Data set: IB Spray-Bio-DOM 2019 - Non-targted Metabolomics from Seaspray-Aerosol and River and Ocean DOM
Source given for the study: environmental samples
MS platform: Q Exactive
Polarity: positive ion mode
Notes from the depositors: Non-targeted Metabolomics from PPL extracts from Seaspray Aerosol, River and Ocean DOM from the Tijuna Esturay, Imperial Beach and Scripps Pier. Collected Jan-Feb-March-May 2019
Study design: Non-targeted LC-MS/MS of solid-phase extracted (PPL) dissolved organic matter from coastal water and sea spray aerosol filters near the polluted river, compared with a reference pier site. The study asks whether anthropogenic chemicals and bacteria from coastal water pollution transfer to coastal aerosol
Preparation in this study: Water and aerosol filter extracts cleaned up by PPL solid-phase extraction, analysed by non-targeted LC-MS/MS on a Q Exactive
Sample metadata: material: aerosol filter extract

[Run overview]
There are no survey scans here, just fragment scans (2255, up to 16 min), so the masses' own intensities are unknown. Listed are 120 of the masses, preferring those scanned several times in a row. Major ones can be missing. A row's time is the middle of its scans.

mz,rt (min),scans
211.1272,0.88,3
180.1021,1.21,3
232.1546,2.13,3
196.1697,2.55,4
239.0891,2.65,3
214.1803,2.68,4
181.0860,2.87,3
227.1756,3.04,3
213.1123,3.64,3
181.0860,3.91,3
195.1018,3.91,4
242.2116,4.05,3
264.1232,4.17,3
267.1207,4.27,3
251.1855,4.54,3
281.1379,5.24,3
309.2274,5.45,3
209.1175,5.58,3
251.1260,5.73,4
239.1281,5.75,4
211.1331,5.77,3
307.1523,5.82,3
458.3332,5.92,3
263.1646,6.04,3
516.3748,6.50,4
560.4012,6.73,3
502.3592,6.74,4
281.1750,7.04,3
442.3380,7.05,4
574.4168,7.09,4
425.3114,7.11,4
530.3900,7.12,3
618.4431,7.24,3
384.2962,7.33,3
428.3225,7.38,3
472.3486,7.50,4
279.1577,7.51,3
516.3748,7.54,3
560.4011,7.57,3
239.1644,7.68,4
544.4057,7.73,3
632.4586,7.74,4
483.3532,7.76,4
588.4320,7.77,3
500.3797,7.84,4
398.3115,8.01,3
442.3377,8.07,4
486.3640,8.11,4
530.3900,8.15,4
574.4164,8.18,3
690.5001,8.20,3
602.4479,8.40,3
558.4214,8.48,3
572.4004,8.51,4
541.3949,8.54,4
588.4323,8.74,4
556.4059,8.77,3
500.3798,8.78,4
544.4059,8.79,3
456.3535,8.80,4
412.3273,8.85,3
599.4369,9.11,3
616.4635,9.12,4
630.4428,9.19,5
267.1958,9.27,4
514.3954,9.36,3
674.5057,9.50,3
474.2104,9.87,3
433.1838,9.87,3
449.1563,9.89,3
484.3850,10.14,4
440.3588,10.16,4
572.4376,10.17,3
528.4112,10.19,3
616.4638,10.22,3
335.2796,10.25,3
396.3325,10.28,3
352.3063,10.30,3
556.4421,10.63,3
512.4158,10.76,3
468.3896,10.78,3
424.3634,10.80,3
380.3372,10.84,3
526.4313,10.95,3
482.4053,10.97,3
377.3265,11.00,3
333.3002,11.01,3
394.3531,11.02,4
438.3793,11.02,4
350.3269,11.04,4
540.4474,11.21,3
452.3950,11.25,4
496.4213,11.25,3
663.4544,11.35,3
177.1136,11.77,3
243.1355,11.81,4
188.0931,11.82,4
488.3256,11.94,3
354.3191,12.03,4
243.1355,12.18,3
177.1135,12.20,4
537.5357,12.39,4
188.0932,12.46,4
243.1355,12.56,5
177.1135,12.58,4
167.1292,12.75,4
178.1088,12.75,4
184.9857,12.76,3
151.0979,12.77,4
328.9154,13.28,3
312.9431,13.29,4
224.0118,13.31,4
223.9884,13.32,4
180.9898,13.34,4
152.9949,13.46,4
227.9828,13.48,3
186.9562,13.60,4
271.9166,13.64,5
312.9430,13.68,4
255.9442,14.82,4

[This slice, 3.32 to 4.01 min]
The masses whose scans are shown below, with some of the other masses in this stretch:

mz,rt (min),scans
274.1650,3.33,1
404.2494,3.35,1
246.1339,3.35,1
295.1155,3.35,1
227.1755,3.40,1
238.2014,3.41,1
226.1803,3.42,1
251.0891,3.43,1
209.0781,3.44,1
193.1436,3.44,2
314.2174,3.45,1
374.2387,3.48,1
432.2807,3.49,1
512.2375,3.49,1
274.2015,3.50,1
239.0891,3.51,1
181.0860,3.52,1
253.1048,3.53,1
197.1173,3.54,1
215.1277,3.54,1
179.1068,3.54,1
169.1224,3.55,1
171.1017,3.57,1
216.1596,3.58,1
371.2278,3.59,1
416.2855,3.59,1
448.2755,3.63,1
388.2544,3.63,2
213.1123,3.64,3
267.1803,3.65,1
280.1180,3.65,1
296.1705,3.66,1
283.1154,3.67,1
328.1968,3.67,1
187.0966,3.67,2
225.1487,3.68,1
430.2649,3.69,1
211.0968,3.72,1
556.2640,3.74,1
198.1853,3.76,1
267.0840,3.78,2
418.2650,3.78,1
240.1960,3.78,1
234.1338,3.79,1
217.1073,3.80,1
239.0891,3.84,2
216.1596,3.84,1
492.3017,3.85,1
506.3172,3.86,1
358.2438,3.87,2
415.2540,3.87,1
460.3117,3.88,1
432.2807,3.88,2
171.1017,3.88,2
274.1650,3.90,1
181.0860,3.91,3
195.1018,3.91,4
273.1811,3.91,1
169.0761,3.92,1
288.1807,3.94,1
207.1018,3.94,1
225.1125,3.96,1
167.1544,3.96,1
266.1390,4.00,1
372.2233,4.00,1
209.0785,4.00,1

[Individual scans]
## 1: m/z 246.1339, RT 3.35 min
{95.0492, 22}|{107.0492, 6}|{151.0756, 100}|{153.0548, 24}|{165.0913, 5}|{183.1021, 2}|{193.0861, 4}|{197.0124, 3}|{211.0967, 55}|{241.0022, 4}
Likely formula C11H16O5 ([M+NH4]+, ion C11H20NO5+).
Structure candidates for C11H16O5 [M+NH4]+, most likely first:
  0.33 4,7,10-trioxoundecanoic acid, CC(=O)CCC(=O)CCC(=O)CCC(=O)O
  0.67 other

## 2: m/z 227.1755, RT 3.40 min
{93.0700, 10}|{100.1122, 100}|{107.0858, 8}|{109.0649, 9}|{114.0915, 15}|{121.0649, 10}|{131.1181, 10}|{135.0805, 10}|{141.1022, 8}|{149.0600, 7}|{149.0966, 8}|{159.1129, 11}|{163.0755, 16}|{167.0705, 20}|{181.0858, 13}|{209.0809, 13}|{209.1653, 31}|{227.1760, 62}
Best ion formula, uncertain: C12H23N2O2+.

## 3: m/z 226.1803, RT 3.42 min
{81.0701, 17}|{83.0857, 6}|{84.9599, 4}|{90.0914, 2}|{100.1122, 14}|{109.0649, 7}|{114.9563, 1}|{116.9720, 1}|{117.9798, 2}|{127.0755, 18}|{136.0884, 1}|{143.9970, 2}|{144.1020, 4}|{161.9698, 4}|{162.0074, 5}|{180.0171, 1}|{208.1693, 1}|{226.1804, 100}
Assigned ions: 127.0755 C7H11O2+, 81.0701 C6H9+. Likely formula C13H23NO2 ([M+H]+, ion C13H24NO2+).

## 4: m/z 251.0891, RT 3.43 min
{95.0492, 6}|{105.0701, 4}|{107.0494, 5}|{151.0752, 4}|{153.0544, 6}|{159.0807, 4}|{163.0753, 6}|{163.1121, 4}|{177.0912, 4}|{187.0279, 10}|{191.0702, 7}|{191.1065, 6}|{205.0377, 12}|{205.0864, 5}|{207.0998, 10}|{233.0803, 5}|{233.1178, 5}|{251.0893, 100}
Comes out with scan 1, and the two masses fit one molecule, C11H16O5, as [M+NH4]+ there and [M+Na]+ here. So this ion is probably C11H16NaO5+.

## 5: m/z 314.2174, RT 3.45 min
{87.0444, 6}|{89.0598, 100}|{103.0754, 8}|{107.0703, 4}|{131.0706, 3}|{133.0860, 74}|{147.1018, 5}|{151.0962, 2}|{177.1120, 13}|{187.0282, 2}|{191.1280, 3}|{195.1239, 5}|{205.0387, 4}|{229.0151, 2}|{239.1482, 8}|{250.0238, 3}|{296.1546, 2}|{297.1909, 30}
Fragments: 297.1909 C13H29O7+, 195.1239 C8H19O5+, 133.0860 C6H13O3+, 103.0754 C5H11O2+, 89.0598 C4H9O2+, 87.0444 C4H7O2+. Likely formula C13H28O7 ([M+NH4]+, ion C13H32NO7+).

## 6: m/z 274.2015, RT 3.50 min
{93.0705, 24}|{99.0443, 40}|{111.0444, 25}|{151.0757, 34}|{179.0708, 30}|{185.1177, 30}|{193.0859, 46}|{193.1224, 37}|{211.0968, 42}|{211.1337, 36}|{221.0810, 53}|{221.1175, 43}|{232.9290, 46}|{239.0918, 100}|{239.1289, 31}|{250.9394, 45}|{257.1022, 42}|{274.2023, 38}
The ion is C14H28NO4+. A better scan would help confirm this. Much of the strong signal is not assigned to this ion.

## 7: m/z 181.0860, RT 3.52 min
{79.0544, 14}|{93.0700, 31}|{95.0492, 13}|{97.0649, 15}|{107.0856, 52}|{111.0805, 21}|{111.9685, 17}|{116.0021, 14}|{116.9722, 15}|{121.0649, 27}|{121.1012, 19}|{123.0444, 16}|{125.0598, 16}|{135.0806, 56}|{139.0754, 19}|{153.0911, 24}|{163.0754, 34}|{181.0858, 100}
The ion is C10H13O3+.

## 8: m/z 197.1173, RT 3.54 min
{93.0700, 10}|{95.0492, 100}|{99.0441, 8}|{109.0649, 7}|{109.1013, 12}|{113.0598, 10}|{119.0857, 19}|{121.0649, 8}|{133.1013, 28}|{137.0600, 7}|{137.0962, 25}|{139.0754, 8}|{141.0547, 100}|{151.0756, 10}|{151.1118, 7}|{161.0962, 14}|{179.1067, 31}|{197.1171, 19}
Assigned ions: 179.1067 C11H15O2+, 141.0547 C7H9O3+, 137.0962 C9H13O+, 133.1013 C10H13+, 119.0857 C9H11+, 95.0492 C6H7O+. The ion is C11H17O3+.

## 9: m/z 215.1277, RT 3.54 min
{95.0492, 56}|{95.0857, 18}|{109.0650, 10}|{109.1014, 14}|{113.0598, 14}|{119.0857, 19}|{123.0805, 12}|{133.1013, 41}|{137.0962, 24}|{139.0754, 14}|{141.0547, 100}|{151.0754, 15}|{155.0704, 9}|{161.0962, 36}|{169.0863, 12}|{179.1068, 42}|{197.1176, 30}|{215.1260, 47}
Likely formula C11H18O4 ([M+H]+, ion C11H19O4+).

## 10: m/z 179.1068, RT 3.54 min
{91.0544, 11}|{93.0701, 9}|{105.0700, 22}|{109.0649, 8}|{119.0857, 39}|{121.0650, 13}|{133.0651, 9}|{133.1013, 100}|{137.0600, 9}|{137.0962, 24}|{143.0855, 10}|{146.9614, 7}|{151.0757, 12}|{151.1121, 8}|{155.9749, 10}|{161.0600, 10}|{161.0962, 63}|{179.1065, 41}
Appears at about the same time as scan 9, and the two masses fit one molecule, C11H18O4, as [M+H]+ there and [M+H-2H2O]+ here. That would make the ion C11H15O2+.

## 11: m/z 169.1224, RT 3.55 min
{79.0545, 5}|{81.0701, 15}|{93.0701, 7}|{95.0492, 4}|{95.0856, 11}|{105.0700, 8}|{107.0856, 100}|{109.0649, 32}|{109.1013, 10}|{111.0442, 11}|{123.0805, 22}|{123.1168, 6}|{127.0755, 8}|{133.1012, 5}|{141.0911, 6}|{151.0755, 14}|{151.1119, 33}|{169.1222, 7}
The ion is C10H17O2+.

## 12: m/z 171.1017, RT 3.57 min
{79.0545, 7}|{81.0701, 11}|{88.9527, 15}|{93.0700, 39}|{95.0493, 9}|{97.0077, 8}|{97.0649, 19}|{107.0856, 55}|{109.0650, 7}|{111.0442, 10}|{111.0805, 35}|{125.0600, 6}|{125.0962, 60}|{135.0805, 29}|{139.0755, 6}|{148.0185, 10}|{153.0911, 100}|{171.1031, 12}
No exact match. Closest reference: Terrein, CC=CC1=CC(=O)C(O)C1O ([M+H]+ 155.0703), shifted by +16.0313 (+CH4). 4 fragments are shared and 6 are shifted. Formula C9H14O3, [M+H]+. Treat the relationship as a lead only.

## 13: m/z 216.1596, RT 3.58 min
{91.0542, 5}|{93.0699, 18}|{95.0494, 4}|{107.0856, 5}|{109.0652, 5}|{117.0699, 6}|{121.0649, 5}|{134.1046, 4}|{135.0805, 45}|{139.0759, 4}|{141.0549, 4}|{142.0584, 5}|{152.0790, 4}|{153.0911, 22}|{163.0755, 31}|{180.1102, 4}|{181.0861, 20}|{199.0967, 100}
Best ion formula, uncertain: C11H22NO3+. Much of the strong signal is not assigned to this ion.

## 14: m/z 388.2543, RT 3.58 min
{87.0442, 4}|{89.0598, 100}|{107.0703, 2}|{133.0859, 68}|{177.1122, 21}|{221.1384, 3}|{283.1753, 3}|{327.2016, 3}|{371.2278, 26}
Tentatively Octaethylene glycol, OCCOCCOCCOCCOCCOCCOCCOCCO (C16H34O9, [M+NH4]+). Class: Organooxygen compounds.
Structure candidates for C16H34O9 [M+NH4]+, most likely first:
  0.60 Octaethylene glycol, OCCOCCOCCOCCOCCOCCOCCOCCO
  0.40 other

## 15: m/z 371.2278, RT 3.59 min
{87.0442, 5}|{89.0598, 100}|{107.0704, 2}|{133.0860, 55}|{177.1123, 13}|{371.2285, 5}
Comes out with scan 14, and the two masses fit one molecule, C16H34O9, as [M+NH4]+ there and [M+H]+ here. The ion is then C16H35O9+.

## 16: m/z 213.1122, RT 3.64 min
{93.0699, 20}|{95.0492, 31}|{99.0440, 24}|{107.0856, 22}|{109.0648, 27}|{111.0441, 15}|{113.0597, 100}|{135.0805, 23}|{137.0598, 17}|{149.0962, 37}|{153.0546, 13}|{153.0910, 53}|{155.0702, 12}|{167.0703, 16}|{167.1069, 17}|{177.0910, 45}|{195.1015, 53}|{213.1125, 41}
The ion is C11H17O4+.

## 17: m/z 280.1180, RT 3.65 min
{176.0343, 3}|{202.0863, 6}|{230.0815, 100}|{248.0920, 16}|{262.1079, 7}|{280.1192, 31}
The ion is C14H18NO5+.
Structure candidates for C14H17NO5 [M+H]+, most likely first:
  0.08 COC1NC(=O)c2cc3c(c(O)c21)CC(C(C)(C)O)O3 (in silico)
  0.06 C=C1C(O)C2(C(=O)N1OC)C(=CCC)C=CC(=O)C2O
  0.86 other

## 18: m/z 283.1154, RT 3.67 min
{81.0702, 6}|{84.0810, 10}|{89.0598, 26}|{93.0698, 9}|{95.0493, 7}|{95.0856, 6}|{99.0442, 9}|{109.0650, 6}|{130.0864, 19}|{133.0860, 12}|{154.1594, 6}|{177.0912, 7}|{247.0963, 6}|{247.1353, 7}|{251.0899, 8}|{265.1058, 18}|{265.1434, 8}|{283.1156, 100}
Mass differences fit H2O to 265.1058, CH4O to 251.0899. Fragments with one fitting formula: 133.0860 C6H13O3+, 130.0864 C6H12NO2+, 93.0698 C7H9+, 89.0598 C4H9O2+, 84.0810 C5H10N+. Often a marker: 133.0860 (polyethylene glycol unit), 89.0598 (polyethylene glycol unit), 84.0810 (lysine or pipecolate immonium); isomers are possible.

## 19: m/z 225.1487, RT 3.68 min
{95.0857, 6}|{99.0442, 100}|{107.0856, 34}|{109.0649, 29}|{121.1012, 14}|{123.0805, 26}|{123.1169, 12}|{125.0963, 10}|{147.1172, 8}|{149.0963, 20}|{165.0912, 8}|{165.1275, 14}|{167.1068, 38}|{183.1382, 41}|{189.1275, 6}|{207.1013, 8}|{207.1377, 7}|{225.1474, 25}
Assigned ions: 183.1382 C11H19O2+, 167.1068 C10H15O2+, 123.0805 C8H11O+, 109.0649 C7H9O+, 107.0856 C8H11+, 99.0442 C5H7O2+. The ion is C13H21O3+.

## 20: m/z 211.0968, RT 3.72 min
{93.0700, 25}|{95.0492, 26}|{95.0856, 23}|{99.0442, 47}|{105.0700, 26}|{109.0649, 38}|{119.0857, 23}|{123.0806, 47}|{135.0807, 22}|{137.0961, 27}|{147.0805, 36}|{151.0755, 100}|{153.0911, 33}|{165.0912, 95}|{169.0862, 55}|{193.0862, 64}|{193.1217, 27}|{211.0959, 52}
Fragments: 193.0862 C11H13O3+, 165.0912 C10H13O2+, 151.0755 C9H11O2+. Likely formula C11H14O4 ([M+H]+, ion C11H15O4+).

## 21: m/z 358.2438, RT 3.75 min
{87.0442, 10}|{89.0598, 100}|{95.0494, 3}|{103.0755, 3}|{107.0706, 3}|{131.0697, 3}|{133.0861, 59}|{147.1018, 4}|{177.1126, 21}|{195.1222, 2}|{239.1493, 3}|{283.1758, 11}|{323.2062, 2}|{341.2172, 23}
Peaks explained: 341.2172 C15H33O8+, 177.1126 C8H17O4+, 133.0861 C6H13O3+, 89.0598 C4H9O2+. Likely formula C15H32O8 ([M+NH4]+, ion C15H36NO8+). Class: Organooxygen compounds.

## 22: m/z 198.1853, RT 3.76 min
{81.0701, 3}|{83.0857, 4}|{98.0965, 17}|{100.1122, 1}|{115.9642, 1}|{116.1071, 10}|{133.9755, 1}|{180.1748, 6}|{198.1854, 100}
Assigned ions: 180.1748 C12H22N+, 116.1071 C6H14NO+, 98.0965 C6H12N+. Likely formula C12H23NO ([M+H]+, ion C12H24NO+). Class: Organooxygen compounds.
Structure candidates for C12H23NO [M+H]+, most likely first:
  0.45 2-(cyclohexylamino)cyclohexan-1-ol, OC1CCCCC1NC1CCCCC1
  0.55 other

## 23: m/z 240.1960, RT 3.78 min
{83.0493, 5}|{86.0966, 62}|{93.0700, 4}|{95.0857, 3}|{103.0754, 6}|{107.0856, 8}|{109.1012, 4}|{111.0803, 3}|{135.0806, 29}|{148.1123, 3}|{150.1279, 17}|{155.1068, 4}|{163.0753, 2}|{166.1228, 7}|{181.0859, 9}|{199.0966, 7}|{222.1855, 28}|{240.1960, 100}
The ion is C14H26NO2+.

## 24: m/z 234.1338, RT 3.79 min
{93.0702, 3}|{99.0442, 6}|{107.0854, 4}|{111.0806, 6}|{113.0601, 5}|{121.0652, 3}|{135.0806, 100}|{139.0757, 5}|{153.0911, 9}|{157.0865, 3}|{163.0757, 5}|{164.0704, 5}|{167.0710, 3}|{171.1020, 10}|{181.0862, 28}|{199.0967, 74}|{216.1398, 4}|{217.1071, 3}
The ion is C10H20NO5+.

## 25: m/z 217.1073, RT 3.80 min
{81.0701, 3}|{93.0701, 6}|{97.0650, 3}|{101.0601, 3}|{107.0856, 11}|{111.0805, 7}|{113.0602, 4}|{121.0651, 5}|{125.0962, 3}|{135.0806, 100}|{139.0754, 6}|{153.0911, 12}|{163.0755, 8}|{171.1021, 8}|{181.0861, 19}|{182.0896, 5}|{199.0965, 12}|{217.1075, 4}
Assigned product ions: 181.0861 C10H13O3+, 135.0806 C9H11O+. The ion is C10H17O5+.

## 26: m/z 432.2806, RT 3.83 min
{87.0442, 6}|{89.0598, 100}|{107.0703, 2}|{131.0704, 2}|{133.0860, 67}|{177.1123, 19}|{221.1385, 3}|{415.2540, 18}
[M+NH4]+ of C18H38O10, probably Nonaethylene glycol, OCCOCCOCCOCCOCCOCCOCCOCCOCCO. Class: Organooxygen compounds.
Structure candidates for C18H38O10 [M+NH4]+, most likely first:
  0.72 Nonaethylene glycol, OCCOCCOCCOCCOCCOCCOCCOCCOCCO
  0.28 other

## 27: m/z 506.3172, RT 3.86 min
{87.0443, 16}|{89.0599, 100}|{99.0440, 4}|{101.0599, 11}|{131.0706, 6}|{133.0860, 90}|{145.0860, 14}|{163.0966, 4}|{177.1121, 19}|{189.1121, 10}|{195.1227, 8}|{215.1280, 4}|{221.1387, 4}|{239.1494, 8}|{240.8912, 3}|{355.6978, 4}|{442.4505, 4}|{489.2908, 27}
Assigned ions: 489.2908 C21H45O12+, 177.1121 C8H17O4+, 133.0860 C6H13O3+, 89.0599 C4H9O2+. Likely formula C21H44O12 ([M+NH4]+, ion C21H48NO12+).
Structure candidates for C21H44O12 [M+NH4]+, most likely first:
  0.06 OCCOCCOCCOCCOCCOCC(O)COCCOCCOCCOCCO (in silico)
  0.06 OCCOCCOCCOCCOCCOCCOCC(O)COCCOCCOCCO (in silico)
  0.88 other

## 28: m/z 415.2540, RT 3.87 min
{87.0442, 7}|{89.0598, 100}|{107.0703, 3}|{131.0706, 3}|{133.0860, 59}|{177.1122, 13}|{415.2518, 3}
Comes out with scan 26, and together they fit one molecule, C18H38O10, as [M+NH4]+ there and [M+H]+ here. Assigned product ions: 177.1122 C8H17O4+, 133.0860 C6H13O3+, 131.0706 C6H11O3+, 107.0703 C4H11O3+, 89.0598 C4H9O2+, 87.0442 C4H7O2+. Level 3: C18H38O10 | [M+H]+ | Nonaethylene glycol or isomer | OCCOCCOCCOCCOCCOCCOCCOCCOCCO. Class: Organic oxygen compounds > Organooxygen compounds.

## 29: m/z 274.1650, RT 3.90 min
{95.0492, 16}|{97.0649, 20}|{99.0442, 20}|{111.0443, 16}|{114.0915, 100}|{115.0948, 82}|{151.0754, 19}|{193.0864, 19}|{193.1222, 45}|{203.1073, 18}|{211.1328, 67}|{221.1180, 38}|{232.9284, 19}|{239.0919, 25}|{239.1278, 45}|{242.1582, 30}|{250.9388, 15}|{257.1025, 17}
Best ion formula, uncertain: C13H24NO5+.

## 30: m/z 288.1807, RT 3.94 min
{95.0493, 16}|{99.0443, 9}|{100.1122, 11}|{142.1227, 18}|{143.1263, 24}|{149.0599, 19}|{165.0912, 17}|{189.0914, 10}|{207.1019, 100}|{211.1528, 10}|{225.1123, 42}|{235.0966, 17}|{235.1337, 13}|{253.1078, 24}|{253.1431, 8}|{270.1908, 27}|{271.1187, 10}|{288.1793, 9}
Likely formula C14H22O5 ([M+NH4]+, ion C14H26NO5+).

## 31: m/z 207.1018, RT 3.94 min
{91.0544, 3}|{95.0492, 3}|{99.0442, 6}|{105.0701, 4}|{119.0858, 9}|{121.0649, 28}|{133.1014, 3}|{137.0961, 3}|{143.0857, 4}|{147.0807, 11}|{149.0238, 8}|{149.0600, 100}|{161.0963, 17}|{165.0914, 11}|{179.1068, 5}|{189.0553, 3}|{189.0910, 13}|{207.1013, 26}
Fragments: 189.0910 C12H13O2+, 161.0963 C11H13O+, 149.0600 C9H9O2+, 121.0649 C8H9O+. The ion is C12H15O3+.

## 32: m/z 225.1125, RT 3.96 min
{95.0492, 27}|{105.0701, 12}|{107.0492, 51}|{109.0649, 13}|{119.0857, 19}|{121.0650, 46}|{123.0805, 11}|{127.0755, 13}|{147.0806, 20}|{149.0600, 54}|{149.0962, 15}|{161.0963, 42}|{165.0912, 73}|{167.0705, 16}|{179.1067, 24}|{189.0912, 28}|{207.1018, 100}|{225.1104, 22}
The ion is C12H17O4+.

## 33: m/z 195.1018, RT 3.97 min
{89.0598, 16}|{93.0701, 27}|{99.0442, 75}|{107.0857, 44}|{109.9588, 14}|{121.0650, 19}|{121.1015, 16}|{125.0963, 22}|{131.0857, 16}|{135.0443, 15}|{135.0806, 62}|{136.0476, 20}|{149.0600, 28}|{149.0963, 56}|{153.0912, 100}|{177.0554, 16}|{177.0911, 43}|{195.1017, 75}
Assigned ions: 177.0911 C11H13O2+, 153.0912 C9H13O2+, 149.0963 C10H13O+, 135.0806 C9H11O+, 107.0857 C8H11+, 99.0442 C5H7O2+. The ion is C11H15O3+.

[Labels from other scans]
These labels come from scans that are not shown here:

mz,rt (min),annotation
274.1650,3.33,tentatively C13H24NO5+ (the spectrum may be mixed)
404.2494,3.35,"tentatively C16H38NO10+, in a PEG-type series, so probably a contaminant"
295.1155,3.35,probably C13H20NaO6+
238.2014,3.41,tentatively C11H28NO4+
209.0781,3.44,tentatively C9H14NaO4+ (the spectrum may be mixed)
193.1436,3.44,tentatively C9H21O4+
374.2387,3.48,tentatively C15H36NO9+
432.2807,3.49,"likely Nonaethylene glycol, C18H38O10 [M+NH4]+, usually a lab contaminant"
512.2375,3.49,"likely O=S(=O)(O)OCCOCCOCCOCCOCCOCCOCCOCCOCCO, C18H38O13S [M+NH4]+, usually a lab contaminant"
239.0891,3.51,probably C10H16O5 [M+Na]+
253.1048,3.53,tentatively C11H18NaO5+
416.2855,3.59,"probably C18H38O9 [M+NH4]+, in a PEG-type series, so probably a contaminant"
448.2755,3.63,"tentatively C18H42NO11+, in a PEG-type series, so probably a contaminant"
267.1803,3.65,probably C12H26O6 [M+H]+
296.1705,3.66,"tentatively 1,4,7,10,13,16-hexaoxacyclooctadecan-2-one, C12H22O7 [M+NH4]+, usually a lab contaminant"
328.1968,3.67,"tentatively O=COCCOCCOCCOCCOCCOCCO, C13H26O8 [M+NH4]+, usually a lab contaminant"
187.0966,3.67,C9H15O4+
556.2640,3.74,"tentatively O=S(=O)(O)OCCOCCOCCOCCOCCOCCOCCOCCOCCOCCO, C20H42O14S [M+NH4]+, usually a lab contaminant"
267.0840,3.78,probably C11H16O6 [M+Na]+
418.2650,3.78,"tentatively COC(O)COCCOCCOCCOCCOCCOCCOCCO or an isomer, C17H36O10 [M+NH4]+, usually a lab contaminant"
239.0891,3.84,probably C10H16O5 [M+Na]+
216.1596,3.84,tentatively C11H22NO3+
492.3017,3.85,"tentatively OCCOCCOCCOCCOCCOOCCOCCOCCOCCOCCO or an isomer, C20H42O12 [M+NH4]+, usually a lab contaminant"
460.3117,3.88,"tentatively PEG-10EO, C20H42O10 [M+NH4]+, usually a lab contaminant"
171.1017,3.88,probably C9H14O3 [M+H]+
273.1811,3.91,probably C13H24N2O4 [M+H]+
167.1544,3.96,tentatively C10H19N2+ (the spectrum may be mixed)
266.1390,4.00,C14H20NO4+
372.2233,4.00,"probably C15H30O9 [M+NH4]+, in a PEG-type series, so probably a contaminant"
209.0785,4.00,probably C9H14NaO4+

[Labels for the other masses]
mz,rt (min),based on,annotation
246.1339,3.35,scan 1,probably C11H16O5 [M+NH4]+
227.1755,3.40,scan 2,tentatively C12H23N2O2+
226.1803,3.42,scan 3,probably C13H23NO2 [M+H]+
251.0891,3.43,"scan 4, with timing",probably [M+Na]+ of the molecule that gives 246.1339 (C11H16O5)
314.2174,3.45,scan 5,probably C13H28O7 [M+NH4]+
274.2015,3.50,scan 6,probably C14H28NO4+ (the spectrum may be mixed)
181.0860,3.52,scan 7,C10H13O3+
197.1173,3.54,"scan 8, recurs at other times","C11H17O3+ (perhaps background, or a peak's tail)"
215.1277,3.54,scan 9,probably C11H18O4 [M+H]+
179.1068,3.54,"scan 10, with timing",probably [M+H-2H2O]+ of the molecule that gives 215.1277 (C11H18O4)
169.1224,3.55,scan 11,C10H17O2+
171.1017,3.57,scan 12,probably C9H14O3 [M+H]+
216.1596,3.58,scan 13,tentatively C11H22NO3+ (the spectrum may be mixed)
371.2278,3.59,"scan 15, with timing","probably [M+H]+ of the molecule that gives 388.2544 (tentatively Octaethylene glycol), usually a lab contaminant"
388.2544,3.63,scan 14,"tentatively Octaethylene glycol, C16H34O9 [M+NH4]+, usually a lab contaminant"
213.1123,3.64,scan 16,C11H17O4+
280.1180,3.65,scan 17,C14H18NO5+
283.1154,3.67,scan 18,not assigned
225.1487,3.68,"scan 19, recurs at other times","C13H21O3+ (perhaps background, or a peak's tail)"
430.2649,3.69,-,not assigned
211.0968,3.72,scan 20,probably C11H14O4 [M+H]+
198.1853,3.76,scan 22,probably C12H23NO [M+H]+
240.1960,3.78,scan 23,C14H26NO2+
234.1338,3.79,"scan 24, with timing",probably [M+NH4]+ of the molecule that gives 239.0891 (C10H16O5)
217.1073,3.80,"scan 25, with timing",probably [M+H]+ of the molecule that gives 239.0891 (C10H16O5)
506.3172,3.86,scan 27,probably C21H44O12 [M+NH4]+
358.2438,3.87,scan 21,probably C15H32O8 [M+NH4]+
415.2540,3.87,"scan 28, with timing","probably [M+H]+ of the molecule that gives 432.2807 (likely Nonaethylene glycol), usually a lab contaminant"
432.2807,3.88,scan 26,"likely Nonaethylene glycol, C18H38O10 [M+NH4]+, usually a lab contaminant"
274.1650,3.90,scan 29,tentatively C13H24NO5+
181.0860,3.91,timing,probably [M+H-2H2O]+ of the molecule that gives 239.0891 (C10H16O5)
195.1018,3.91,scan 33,C11H15O3+
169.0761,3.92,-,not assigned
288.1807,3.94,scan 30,probably C14H22O5 [M+NH4]+
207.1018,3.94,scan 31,C12H15O3+
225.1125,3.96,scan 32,C12H17O4+

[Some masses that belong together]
- At 3.35 min, 2 masses probably come from one molecule, C11H16O5: 246.1339 [M+NH4]+ and 251.0891 [M+Na]+.
- At 3.54 min, 2 masses probably come from one molecule, C11H18O4: 215.1277 [M+H]+ and 179.1068 [M+H-2H2O]+.
- At 3.63 min, 2 masses probably come from one molecule, tentatively Octaethylene glycol (C16H34O9), usually a lab contaminant: 388.2544 [M+NH4]+ and 371.2278 [M+H]+.
- At 3.84 min, 4 masses probably come from one molecule, C10H16O5: 239.0891 [M+Na]+, 217.1073 [M+H]+, 234.1338 [M+NH4]+ and 181.0860 [M+H-2H2O]+.
- At 3.88 min, 2 masses probably come from one molecule, likely Nonaethylene glycol (C18H38O10), usually a lab contaminant: 432.2807 [M+NH4]+ and 415.2540 [M+H]+.